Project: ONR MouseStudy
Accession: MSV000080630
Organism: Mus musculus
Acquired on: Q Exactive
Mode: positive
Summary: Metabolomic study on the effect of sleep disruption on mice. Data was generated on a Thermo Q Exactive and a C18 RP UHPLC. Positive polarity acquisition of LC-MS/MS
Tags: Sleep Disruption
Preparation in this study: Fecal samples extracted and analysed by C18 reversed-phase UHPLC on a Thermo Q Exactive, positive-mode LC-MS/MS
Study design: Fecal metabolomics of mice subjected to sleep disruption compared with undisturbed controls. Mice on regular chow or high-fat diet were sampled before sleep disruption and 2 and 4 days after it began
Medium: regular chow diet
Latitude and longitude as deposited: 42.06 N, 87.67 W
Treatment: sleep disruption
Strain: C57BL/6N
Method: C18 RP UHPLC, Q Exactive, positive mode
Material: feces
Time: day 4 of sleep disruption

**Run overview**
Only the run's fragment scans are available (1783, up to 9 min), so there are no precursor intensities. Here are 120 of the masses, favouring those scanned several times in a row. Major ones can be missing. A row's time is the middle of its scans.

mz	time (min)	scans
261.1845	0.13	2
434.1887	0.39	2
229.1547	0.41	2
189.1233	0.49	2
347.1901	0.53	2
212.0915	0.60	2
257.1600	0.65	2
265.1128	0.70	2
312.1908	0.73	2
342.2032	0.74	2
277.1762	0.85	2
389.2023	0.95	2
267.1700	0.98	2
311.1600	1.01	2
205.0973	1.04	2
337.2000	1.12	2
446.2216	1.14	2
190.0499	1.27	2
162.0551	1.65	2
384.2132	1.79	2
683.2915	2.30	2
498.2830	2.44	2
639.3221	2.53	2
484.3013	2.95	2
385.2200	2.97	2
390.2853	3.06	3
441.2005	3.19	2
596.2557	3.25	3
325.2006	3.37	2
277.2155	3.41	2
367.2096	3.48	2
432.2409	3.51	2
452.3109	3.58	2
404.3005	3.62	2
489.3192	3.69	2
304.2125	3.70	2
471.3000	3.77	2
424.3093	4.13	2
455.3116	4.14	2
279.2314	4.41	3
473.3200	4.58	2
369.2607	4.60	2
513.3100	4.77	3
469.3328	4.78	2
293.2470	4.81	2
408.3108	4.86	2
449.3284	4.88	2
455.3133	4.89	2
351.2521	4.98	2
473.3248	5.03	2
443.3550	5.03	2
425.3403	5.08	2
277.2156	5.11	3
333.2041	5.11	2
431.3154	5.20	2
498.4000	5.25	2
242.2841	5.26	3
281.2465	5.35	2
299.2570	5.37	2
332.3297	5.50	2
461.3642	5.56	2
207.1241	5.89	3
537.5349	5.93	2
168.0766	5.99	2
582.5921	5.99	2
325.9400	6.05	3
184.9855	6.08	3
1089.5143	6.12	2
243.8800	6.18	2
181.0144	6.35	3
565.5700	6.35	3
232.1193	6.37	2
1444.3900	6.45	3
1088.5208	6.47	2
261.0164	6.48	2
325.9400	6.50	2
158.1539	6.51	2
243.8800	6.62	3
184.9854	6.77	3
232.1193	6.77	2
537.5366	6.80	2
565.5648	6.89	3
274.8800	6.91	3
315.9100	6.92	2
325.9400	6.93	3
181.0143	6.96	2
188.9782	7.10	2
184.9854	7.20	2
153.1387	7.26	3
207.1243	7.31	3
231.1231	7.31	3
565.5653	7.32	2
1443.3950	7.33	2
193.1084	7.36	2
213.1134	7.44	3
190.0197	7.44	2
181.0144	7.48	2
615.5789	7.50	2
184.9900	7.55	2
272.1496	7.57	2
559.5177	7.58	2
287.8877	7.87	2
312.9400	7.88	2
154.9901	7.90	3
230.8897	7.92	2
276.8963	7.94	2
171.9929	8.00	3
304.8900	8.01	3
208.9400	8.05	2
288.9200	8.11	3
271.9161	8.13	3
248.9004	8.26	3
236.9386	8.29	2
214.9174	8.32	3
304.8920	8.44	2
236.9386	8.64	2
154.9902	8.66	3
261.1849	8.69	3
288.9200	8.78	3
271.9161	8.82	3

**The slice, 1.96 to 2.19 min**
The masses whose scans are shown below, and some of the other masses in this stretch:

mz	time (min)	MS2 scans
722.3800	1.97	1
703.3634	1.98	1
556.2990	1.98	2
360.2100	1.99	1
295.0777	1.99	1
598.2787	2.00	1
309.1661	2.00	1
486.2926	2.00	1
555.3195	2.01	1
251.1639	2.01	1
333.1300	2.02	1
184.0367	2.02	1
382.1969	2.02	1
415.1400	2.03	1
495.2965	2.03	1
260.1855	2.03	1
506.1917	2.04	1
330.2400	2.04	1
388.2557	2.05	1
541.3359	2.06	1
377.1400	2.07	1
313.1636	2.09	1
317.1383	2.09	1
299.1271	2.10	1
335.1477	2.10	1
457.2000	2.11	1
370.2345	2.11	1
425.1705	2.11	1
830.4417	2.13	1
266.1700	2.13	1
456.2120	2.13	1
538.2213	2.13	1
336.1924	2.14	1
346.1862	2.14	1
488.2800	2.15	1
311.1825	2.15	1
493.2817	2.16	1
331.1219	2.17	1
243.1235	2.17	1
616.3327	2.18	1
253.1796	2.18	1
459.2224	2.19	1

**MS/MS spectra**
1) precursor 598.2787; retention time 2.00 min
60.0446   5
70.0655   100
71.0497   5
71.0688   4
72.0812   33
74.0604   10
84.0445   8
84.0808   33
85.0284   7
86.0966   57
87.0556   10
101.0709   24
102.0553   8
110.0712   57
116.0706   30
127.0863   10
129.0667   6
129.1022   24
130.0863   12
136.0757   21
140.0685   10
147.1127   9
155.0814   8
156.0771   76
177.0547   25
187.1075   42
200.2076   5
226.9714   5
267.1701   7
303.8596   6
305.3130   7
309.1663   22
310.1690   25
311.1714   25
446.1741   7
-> Small ions: 147.1127 C6H15N2O2+, 116.0706 C5H10NO2+, 102.0553 C4H8NO2+, 101.0709 C4H9N2O+, 87.0556 C3H7N2O+, 86.0966 C5H12N+, 85.0284 C4H5O2+, 84.0808 C5H10N+, 84.0445 C4H6NO+, 74.0604 C3H8NO+, 72.0812 C4H10N+, 71.0497 C4H7O+, 70.0655 C4H8N+, 60.0446 C2H6NO+.

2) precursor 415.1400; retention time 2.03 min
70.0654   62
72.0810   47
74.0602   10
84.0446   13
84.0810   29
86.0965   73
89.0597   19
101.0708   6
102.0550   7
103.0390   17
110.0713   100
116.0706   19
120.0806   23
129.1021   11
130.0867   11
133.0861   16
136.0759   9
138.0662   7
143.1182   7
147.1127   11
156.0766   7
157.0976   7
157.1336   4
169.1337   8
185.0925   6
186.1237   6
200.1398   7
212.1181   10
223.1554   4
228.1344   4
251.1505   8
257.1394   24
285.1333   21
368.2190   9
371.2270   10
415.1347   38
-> Small ions: 147.1127 C6H15N2O2+, 120.0806 C8H10N+, 116.0706 C5H10NO2+, 103.0390 C4H7O3+, 102.0550 C4H8NO2+, 101.0708 C4H9N2O+, 89.0597 C4H9O2+, 86.0965 C5H12N+, 84.0810 C5H10N+, 84.0446 C4H6NO+, 74.0602 C3H8NO+, 72.0810 C4H10N+, 70.0654 C4H8N+.

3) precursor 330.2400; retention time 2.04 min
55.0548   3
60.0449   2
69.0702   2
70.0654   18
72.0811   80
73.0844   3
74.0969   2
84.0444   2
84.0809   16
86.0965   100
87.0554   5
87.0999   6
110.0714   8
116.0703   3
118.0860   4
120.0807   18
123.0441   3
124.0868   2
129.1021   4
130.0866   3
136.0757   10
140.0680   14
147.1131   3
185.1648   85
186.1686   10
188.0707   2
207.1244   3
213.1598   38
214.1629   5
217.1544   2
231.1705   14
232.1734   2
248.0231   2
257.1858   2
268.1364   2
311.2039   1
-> Ion C16H32N3O4+, likely [M+H]+ of C16H31N3O4; structure open.
Ranked candidates for C16H31N3O4 [M+H]+:
- Leu-Val-Val, CC(C)CC(N)C(=O)NC(C(=O)NC(C(=O)O)C(C)C)C(C)C: 11%
- Ile-Val-Val, CCC(C)C(N)C(=O)NC(C(=O)NC(C(=O)O)C(C)C)C(C)C: 5%
- Val-Ile-Val, CCC(C)C(NC(=O)C(N)C(C)C)C(=O)NC(C(=O)O)C(C)C: 5%
- Val-Leu-Val, CC(C)CC(NC(=O)C(N)C(C)C)C(=O)NC(C(=O)O)C(C)C: 3%
- other: 76%
Fragment ions:
- 70.0654 = C4H8N+
- 72.0811 = C4H10N+
- 84.0809 = C5H10N+
- 86.0965 = C5H12N+
- 87.0554 = C3H7N2O+
- 110.0714 = C5H8N3+
- 120.0807 = C8H10N+
- 129.1021 = C6H13N2O+
- 136.0757 = C8H10NO+
- 185.1648 = C10H21N2O+
- 213.1598 = C11H21N2O2+
- 231.1705 = C11H23N2O3+ (loss of C5H9NO)

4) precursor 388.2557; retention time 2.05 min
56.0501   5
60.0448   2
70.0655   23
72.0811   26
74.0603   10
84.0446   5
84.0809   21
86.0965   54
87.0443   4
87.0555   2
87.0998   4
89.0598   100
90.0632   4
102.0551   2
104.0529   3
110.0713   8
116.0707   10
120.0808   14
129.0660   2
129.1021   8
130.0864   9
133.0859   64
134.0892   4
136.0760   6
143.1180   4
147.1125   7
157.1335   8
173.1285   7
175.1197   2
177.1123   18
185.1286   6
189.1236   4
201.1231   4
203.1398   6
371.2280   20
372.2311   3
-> The ion is C16H38NO9+. Likely class: Organooxygen compounds. This scan alone may not settle the call.
Fragment ions:
- 89.0598 = C4H9O2+
- 133.0859 = C6H13O3+
- 177.1123 = C8H17O4+
- 371.2280 = C16H35O9+ (loss of NH3)

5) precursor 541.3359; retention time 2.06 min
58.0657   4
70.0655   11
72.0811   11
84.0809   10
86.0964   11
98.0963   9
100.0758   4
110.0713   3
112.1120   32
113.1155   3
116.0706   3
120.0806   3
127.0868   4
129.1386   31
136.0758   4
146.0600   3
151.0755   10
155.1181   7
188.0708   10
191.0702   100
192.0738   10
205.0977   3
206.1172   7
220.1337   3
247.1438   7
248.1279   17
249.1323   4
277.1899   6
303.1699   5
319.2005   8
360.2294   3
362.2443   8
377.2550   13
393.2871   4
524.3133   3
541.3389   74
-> Ion C30H45N4O5+, likely [M+H]+ of C30H44N4O5; structure open.
Fragment ions:
- 70.0655 = C4H8N+
- 72.0811 = C4H10N+
- 84.0809 = C5H10N+
- 86.0964 = C5H12N+
- 98.0963 = C6H12N+
- 112.1120 = C7H14N+
- 127.0868 = C6H11N2O+
- 129.1386 = C7H17N2+
- 136.0758 = C8H10NO+
- 151.0755 = C9H11O2+
- 155.1181 = C8H15N2O+
- 188.0708 = C11H10NO2+
- 191.0702 = C11H11O3+
- 206.1172 = C12H16NO2+
- 247.1438 = C14H19N2O2+
- 248.1279 = C14H18NO3+
- 277.1899 = C16H25N2O2+
- 303.1699 = C17H23N2O3+
- 319.2005 = C18H27N2O3+
- 362.2443 = C20H32N3O3+
- 377.2550 = C20H33N4O3+
- 541.3389 = precursor

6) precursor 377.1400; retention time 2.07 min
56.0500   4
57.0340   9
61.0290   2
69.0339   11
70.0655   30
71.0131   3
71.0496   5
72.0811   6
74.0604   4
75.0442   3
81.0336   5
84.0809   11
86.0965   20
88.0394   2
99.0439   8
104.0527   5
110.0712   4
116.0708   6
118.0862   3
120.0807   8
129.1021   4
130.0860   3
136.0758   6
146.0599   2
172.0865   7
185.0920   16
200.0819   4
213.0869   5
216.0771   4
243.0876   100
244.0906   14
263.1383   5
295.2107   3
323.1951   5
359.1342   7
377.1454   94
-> Small ions: 120.0807 C8H10N+, 116.0708 C5H10NO2+, 86.0965 C5H12N+, 84.0809 C5H10N+, 72.0811 C4H10N+, 70.0655 C4H8N+, 57.0340 C3H5O+.

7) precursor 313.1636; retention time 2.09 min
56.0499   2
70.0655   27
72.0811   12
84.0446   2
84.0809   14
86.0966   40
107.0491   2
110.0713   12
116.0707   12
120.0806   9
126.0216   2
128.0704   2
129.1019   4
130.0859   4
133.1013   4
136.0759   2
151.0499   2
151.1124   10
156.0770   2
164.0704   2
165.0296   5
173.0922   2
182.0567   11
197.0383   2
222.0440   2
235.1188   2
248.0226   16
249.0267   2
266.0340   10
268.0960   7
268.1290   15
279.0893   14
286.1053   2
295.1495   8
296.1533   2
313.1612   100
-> Losses from the precursor: C6H10O5 to 151.1124, C6H12O6 to 133.1013. Small ions: 151.1124 C10H15O+, 133.1013 C10H13+, 120.0806 C8H10N+, 116.0707 C5H10NO2+, 86.0966 C5H12N+, 84.0809 C5H10N+, 72.0811 C4H10N+, 70.0655 C4H8N+, 56.0499 C3H6N+.

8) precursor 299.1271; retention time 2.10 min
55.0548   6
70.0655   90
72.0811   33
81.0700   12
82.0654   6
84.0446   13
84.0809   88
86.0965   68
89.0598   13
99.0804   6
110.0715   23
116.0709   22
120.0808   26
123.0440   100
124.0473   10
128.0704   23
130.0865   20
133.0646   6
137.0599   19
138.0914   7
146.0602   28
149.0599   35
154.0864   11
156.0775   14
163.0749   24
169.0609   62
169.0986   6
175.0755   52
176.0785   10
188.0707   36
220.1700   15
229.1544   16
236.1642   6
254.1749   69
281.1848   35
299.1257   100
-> Small ions: 120.0808 C8H10N+, 116.0709 C5H10NO2+, 89.0598 C4H9O2+, 86.0965 C5H12N+, 84.0809 C5H10N+, 84.0446 C4H6NO+, 82.0654 C5H8N+, 81.0700 C6H9+, 72.0811 C4H10N+, 70.0655 C4H8N+, 55.0548 C4H7+.

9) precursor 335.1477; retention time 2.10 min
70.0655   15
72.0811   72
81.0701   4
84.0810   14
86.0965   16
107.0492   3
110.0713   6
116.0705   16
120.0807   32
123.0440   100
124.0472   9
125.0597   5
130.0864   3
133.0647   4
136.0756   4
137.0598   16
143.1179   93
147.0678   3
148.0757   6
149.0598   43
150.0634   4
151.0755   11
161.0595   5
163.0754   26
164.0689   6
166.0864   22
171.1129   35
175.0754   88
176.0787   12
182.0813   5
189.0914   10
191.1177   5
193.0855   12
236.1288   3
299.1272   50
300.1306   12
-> Losses from the precursor: 2 H2O to 299.1272. Small ions: 120.0807 C8H10N+, 116.0705 C5H10NO2+, 86.0965 C5H12N+, 84.0810 C5H10N+, 72.0811 C4H10N+, 70.0655 C4H8N+.

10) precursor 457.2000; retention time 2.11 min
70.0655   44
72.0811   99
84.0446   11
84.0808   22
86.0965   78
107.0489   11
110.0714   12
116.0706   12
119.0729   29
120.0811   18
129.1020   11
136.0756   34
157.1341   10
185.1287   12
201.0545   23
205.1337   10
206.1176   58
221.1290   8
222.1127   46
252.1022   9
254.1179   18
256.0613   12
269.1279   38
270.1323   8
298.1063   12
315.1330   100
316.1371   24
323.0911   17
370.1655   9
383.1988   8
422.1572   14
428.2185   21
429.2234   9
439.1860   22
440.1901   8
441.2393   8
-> Best ion formula, uncertain: C24H29N2O7+. This scan alone may not settle the call.
Ranked candidates for C24H28N2O7 [M+H]+:
- COc1cc(C2c3cc(O)c(OC)cc3C=C(C(=O)O)C2C(=O)NCCCCN)ccc1O (in silico): 10%
- other: 90%
Fragment ions:
- 70.0655 = C4H8N+
- 72.0811 = C4H10N+
- 84.0446 = C4H6NO+
- 84.0808 = C5H10N+
- 86.0965 = C5H12N+
- 107.0489 = C7H7O+
- 116.0706 = C5H10NO2+
- 119.0729 = C8H9N+•
- 120.0811 = C8H10N+
- 129.1020 = C6H13N2O+
- 136.0756 = C8H10NO+
- 157.1341 = C8H17N2O+
- 185.1287 = C9H17N2O2+
- 201.0545 = C12H9O3+
- 205.1337 = C12H17N2O+
- 206.1176 = C12H16NO2+
- 221.1290 = C12H17N2O2+
- 222.1127 = C12H16NO3+
- 252.1022 = C16H14NO2+
- 254.1179 = C16H16NO2+
- 256.0613 = C14H10NO4+
- 269.1279 = C16H17N2O2+
- 298.1063 = C17H16NO4+
- 315.1330 = C17H19N2O4+
- 323.0911 = C19H15O5+
- 370.1655 = C21H24NO5+ (loss of C3H5NO2)
- 383.1988 = C22H27N2O4+ (loss of C2H2O3)
- 422.1572 = C24H24NO6+ (loss of H2O + NH3)
- 439.1860 = C24H27N2O6+ (loss of H2O)

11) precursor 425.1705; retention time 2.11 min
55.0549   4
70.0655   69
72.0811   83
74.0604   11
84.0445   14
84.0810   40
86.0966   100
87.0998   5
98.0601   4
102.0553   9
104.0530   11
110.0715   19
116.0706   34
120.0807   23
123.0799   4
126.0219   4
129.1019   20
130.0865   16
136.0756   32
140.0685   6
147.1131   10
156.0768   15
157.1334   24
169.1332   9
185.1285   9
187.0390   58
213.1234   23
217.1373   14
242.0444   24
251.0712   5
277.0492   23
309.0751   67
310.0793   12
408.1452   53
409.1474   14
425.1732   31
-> Losses from the precursor: NH3 to 408.1452. Formula candidates: C23H25N2O6+ 0.62; C15H29N4O8S+ 0.27. Under C23H25N2O6+: fragments: 408.1452 C23H22NO6+, 309.0751 C18H13O5+, 277.0492 C17H9O4+, 251.0712 C16H11O3+, 242.0444 C13H8NO4+, 213.1234 C10H17N2O3+, 187.0390 C11H7O3+, 185.1285 C9H17N2O2+, 169.1332 C9H17N2O+, 157.1334 C8H17N2O+, 147.1131 C6H15N2O2+, 136.0756 C8H10NO+, 130.0865 C6H12NO2+, 129.1019 C6H13N2O+, 123.0799 C8H11O+, 120.0807 C8H10N+, 116.0706 C5H10NO2+, 102.0553 C4H8NO2+, 98.0601 C5H8NO+, 86.0966 C5H12N+, 84.0810 C5H10N+, 84.0445 C4H6NO+, 74.0604 C3H8NO+, 72.0811 C4H10N+, 70.0655 C4H8N+, 55.0549 C4H7+.

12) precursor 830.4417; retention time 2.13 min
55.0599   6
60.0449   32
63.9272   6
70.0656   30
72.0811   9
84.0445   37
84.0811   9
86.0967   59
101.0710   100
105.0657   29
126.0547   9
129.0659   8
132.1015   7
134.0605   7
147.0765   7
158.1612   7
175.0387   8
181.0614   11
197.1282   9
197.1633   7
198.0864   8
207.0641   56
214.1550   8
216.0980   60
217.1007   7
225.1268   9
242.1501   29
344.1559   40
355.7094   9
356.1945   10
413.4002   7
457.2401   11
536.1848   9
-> Ion C34H60N11O13+, likely [M+H]+ of C34H59N11O13; structure open.
Fragment ions:
- 60.0449 = C2H6NO+
- 70.0656 = C4H8N+
- 72.0811 = C4H10N+
- 84.0445 = C4H6NO+
- 84.0811 = C5H10N+
- 86.0967 = C5H12N+
- 101.0710 = C4H9N2O+
- 105.0657 = C3H9N2O2+
- 126.0547 = C6H8NO2+
- 129.0659 = C5H9N2O2+
- 132.1015 = C6H14NO2+
- 134.0605 = C8H8NO+
- 147.0765 = C5H11N2O3+
- 175.0387 = C10H7O3+
- 181.0614 = C8H9N2O3+
- 197.1282 = C10H17N2O2+
- 198.0864 = C8H12N3O3+
- 214.1550 = C10H20N3O2+
- 225.1268 = C16H17O+
- 242.1501 = C11H20N3O3+

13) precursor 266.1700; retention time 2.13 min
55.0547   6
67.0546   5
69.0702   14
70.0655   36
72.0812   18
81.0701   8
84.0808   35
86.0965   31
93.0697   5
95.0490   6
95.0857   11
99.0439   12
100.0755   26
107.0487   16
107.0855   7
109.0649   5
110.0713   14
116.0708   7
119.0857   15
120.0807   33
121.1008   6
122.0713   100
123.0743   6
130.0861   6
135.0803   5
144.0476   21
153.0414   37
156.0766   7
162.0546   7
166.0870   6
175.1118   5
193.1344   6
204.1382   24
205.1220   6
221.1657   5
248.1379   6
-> Small ions: 120.0807 C8H10N+, 119.0857 C9H11+, 116.0708 C5H10NO2+, 107.0855 C8H11+, 95.0857 C7H11+, 93.0697 C7H9+, 86.0965 C5H12N+, 84.0808 C5H10N+, 81.0701 C6H9+, 72.0812 C4H10N+, 70.0655 C4H8N+, 69.0702 C5H9+, 67.0546 C5H7+, 55.0547 C4H7+.

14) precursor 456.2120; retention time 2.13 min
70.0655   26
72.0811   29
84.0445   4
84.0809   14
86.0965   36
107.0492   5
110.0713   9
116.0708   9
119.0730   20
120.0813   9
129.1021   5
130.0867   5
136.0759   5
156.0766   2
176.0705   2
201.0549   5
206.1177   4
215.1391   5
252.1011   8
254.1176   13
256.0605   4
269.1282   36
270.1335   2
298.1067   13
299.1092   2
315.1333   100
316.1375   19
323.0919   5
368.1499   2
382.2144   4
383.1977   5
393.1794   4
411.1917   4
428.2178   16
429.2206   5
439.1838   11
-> Tentatively Renieramide, CC(C)CC1NC(=O)C(N)Cc2ccc(O)c(c2)Oc2ccc(cc2)CC(C(=O)O)NC1=O or a related isomer (C24H29N3O6, [M+H]+). Likely class: Carboxylic acids and derivatives.
Ranked candidates for C24H29N3O6 [M+H]+:
- Renieramide, CC(C)CC1NC(=O)C(N)Cc2ccc(O)c(c2)Oc2ccc(cc2)CC(C(=O)O)NC1=O: 41%
- CCC(C)C1NC(=O)C(N)Cc2ccc(O)c(c2)Oc2ccc(cc2)CC(C(=O)O)NC1=O (in silico): 3%
- other: 56%
Fragment ions:
- 70.0655 = C4H8N+
- 72.0811 = C4H10N+
- 84.0445 = C4H6NO+
- 84.0809 = C5H10N+
- 86.0965 = C5H12N+
- 107.0492 = C7H7O+
- 110.0713 = C5H8N3+
- 116.0708 = C5H10NO2+
- 119.0730 = C8H9N+•
- 120.0813 = C8H10N+
- 129.1021 = C6H13N2O+
- 130.0867 = C6H12NO2+
- 136.0759 = C8H10NO+
- 201.0549 = C12H9O3+
- 206.1177 = C12H16NO2+
- 215.1391 = C10H19N2O3+
- 252.1011 = C16H14NO2+
- 254.1176 = C16H16NO2+
- 256.0605 = C14H10NO4+
- 269.1282 = C16H17N2O2+
- 298.1067 = C17H16NO4+
- 315.1333 = C17H19N2O4+
- 323.0919 = C19H15O5+
- 383.1977 = C22H27N2O4+ (loss of C2H3NO2)
- 428.2178 = C23H30N3O5+ (loss of CO)
- 439.1838 = C24H27N2O6+ (loss of NH3)

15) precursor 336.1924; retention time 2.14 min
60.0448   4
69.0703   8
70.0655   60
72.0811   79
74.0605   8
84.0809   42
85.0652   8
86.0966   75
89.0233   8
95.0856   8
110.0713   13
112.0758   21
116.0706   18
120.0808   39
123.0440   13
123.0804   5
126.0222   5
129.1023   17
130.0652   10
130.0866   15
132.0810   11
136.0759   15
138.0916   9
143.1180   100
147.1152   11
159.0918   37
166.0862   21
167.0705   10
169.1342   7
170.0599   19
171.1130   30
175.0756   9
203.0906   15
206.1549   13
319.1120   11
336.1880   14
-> Ion C17H26N3O4+, likely [M+H]+ of C17H25N3O4; structure open.
Ranked candidates for C17H25N3O4 [M+H]+:
- Gly-Leu-Phe, CC(C)CC(NC(=O)CN)C(=O)NC(Cc1ccccc1)C(=O)O: 8%
- Ala-Val-Phe, CC(N)C(=O)NC(C(=O)NC(Cc1ccccc1)C(=O)O)C(C)C: 6%
- Val-Ala-Phe, CC(NC(=O)C(N)C(C)C)C(=O)NC(Cc1ccccc1)C(=O)O: 4%
- other: 82%
Fragment ions:
- 60.0448 = C2H6NO+
- 69.0703 = C5H9+
- 70.0655 = C4H8N+
- 72.0811 = C4H10N+
- 74.0605 = C3H8NO+
- 84.0809 = C5H10N+
- 85.0652 = C5H9O+
- 86.0966 = C5H12N+
- 89.0233 = C3H5O3+
- 95.0856 = C7H11+
- 110.0713 = C5H8N3+
- 112.0758 = C6H10NO+
- 116.0706 = C5H10NO2+
- 120.0808 = C8H10N+
- 123.0440 = C7H7O2+
- 123.0804 = C8H11O+
- 129.1023 = C6H13N2O+
- 130.0652 = C9H8N+
- 130.0866 = C6H12NO2+
- 132.0810 = C9H10N+
- 136.0759 = C8H10NO+
- 138.0916 = C8H12NO+
- 143.1180 = C7H15N2O+
- 159.0918 = C10H11N2+
- 166.0862 = C9H12NO2+
- 167.0705 = C9H11O3+
- 169.1342 = C9H17N2O+
- 170.0599 = C11H8NO+
- 171.1130 = C8H15N2O2+
- 175.0756 = C11H11O2+
- 206.1549 = C13H20NO+
- 336.1880 = precursor

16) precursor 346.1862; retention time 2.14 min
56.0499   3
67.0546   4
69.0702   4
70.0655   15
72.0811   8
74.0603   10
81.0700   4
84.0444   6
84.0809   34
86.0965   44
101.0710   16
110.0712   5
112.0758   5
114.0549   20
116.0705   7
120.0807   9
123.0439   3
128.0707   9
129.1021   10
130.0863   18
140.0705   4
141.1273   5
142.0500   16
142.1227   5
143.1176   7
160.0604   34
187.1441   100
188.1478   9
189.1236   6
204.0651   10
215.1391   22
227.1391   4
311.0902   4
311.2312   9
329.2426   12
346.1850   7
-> Best ion formula, uncertain: C16H28NO7+. The call may need more than this one scan.
Fragment ions:
- 69.0702 = C5H9+
- 81.0700 = C6H9+
- 141.1273 = C9H17O+
- 160.0604 = C6H10NO4+
- 346.1850 = precursor

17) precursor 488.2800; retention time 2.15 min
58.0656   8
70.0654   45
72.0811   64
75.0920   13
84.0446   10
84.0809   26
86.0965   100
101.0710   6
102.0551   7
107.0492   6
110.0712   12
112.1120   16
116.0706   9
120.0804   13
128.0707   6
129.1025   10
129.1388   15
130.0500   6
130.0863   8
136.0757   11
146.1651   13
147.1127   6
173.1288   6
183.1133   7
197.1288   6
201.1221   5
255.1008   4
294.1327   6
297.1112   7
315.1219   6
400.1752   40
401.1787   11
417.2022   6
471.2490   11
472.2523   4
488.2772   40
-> Small ions: 147.1127 C6H15N2O2+, 146.1651 C7H20N3+, 130.0500 C5H8NO3+, 129.1388 C7H17N2+, 120.0804 C8H10N+, 116.0706 C5H10NO2+, 112.1120 C7H14N+, 102.0551 C4H8NO2+, 101.0710 C4H9N2O+, 86.0965 C5H12N+, 84.0809 C5H10N+, 84.0446 C4H6NO+, 75.0920 C3H11N2+, 72.0811 C4H10N+, 70.0654 C4H8N+, 58.0656 C3H8N+.

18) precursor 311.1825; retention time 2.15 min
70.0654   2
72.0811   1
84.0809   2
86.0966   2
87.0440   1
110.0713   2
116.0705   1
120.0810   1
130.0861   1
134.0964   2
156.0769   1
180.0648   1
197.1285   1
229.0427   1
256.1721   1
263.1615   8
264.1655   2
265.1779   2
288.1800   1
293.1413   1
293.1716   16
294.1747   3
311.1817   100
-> Losses from the precursor: H2O to 293.1716, CH2O2 to 265.1779. Small ions: 134.0964 C9H12N+, 120.0810 C8H10N+, 86.0966 C5H12N+, 84.0809 C5H10N+, 72.0811 C4H10N+, 70.0654 C4H8N+. Formula candidates: C12H27N2O7+ 0.09.

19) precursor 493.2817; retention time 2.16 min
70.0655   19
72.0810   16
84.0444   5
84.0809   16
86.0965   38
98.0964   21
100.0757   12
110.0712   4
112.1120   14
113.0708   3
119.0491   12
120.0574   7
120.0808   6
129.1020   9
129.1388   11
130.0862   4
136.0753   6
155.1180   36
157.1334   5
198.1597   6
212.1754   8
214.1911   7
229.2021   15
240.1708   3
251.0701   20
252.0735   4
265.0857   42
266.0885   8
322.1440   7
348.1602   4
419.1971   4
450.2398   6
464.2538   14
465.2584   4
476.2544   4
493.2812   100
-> Best ion formula, uncertain: C28H37N4O4+.
Ranked candidates for C28H36N4O4 [M+H]+:
- O=C1C2c3cc(ccc3OC2c2ccc(O)cc2)C2CC(O)=NCCCN1CCCCNCCCN2: 21%
- other: 79%
Fragment ions:
- 70.0655 = C4H8N+
- 72.0810 = C4H10N+
- 84.0444 = C4H6NO+
- 84.0809 = C5H10N+
- 86.0965 = C5H12N+
- 98.0964 = C6H12N+
- 100.0757 = C5H10NO+
- 110.0712 = C5H8N3+
- 112.1120 = C7H14N+
- 113.0708 = C5H9N2O+
- 119.0491 = C8H7O+
- 120.0574 = C8H8O+•
- 120.0808 = C8H10N+
- 129.1020 = C6H13N2O+
- 129.1388 = C7H17N2+
- 130.0862 = C6H12NO2+
- 136.0753 = C8H10NO+
- 155.1180 = C8H15N2O+
- 157.1334 = C8H17N2O+
- 198.1597 = C10H20N3O+
- 212.1754 = C11H22N3O+
- 214.1911 = C11H24N3O+
- 229.2021 = C11H25N4O+
- 240.1708 = C12H22N3O2+
- 251.0701 = C16H11O3+
- 265.0857 = C17H13O3+
- 322.1440 = C20H20NO3+
- 348.1602 = C22H22NO3+
- 419.1971 = C25H27N2O4+ (loss of C3H10N2)
- 450.2398 = C26H32N3O4+ (loss of C2H5N)
- 464.2538 = C27H34N3O4+ (loss of CH3N)
- 476.2544 = C28H34N3O4+ (loss of NH3)
- 493.2812 = precursor

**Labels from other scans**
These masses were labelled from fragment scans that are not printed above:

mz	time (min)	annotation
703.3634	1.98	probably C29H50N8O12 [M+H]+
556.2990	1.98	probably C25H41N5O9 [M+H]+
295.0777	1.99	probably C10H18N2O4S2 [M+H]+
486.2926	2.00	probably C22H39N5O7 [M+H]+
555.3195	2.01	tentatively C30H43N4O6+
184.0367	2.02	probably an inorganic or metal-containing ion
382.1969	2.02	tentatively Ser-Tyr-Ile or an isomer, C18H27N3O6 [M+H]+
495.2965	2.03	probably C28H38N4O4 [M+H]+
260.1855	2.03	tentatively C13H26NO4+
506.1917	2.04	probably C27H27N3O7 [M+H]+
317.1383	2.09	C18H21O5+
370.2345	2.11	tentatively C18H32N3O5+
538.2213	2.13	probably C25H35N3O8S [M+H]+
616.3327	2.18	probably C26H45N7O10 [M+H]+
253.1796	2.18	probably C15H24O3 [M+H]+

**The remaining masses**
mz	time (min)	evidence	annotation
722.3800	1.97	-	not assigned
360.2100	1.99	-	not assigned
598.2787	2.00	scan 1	not assigned
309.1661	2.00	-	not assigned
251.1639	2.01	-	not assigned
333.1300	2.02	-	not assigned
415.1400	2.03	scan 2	not assigned
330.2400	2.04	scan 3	probably C16H31N3O4 [M+H]+
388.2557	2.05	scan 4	probably C16H38NO9+
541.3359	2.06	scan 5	probably C30H44N4O5 [M+H]+
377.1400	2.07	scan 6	not assigned
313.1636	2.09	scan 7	not assigned
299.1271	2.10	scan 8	not assigned
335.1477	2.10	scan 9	not assigned
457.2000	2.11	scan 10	tentatively C24H29N2O7+
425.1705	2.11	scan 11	not assigned
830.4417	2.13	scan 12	probably C34H59N11O13 [M+H]+
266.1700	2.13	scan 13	not assigned
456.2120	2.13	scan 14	tentatively Renieramide or an isomer, C24H29N3O6 [M+H]+
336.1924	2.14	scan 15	probably C17H25N3O4 [M+H]+
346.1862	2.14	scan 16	tentatively C16H28NO7+
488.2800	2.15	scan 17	not assigned
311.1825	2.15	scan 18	not assigned
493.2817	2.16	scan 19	tentatively C28H37N4O4+
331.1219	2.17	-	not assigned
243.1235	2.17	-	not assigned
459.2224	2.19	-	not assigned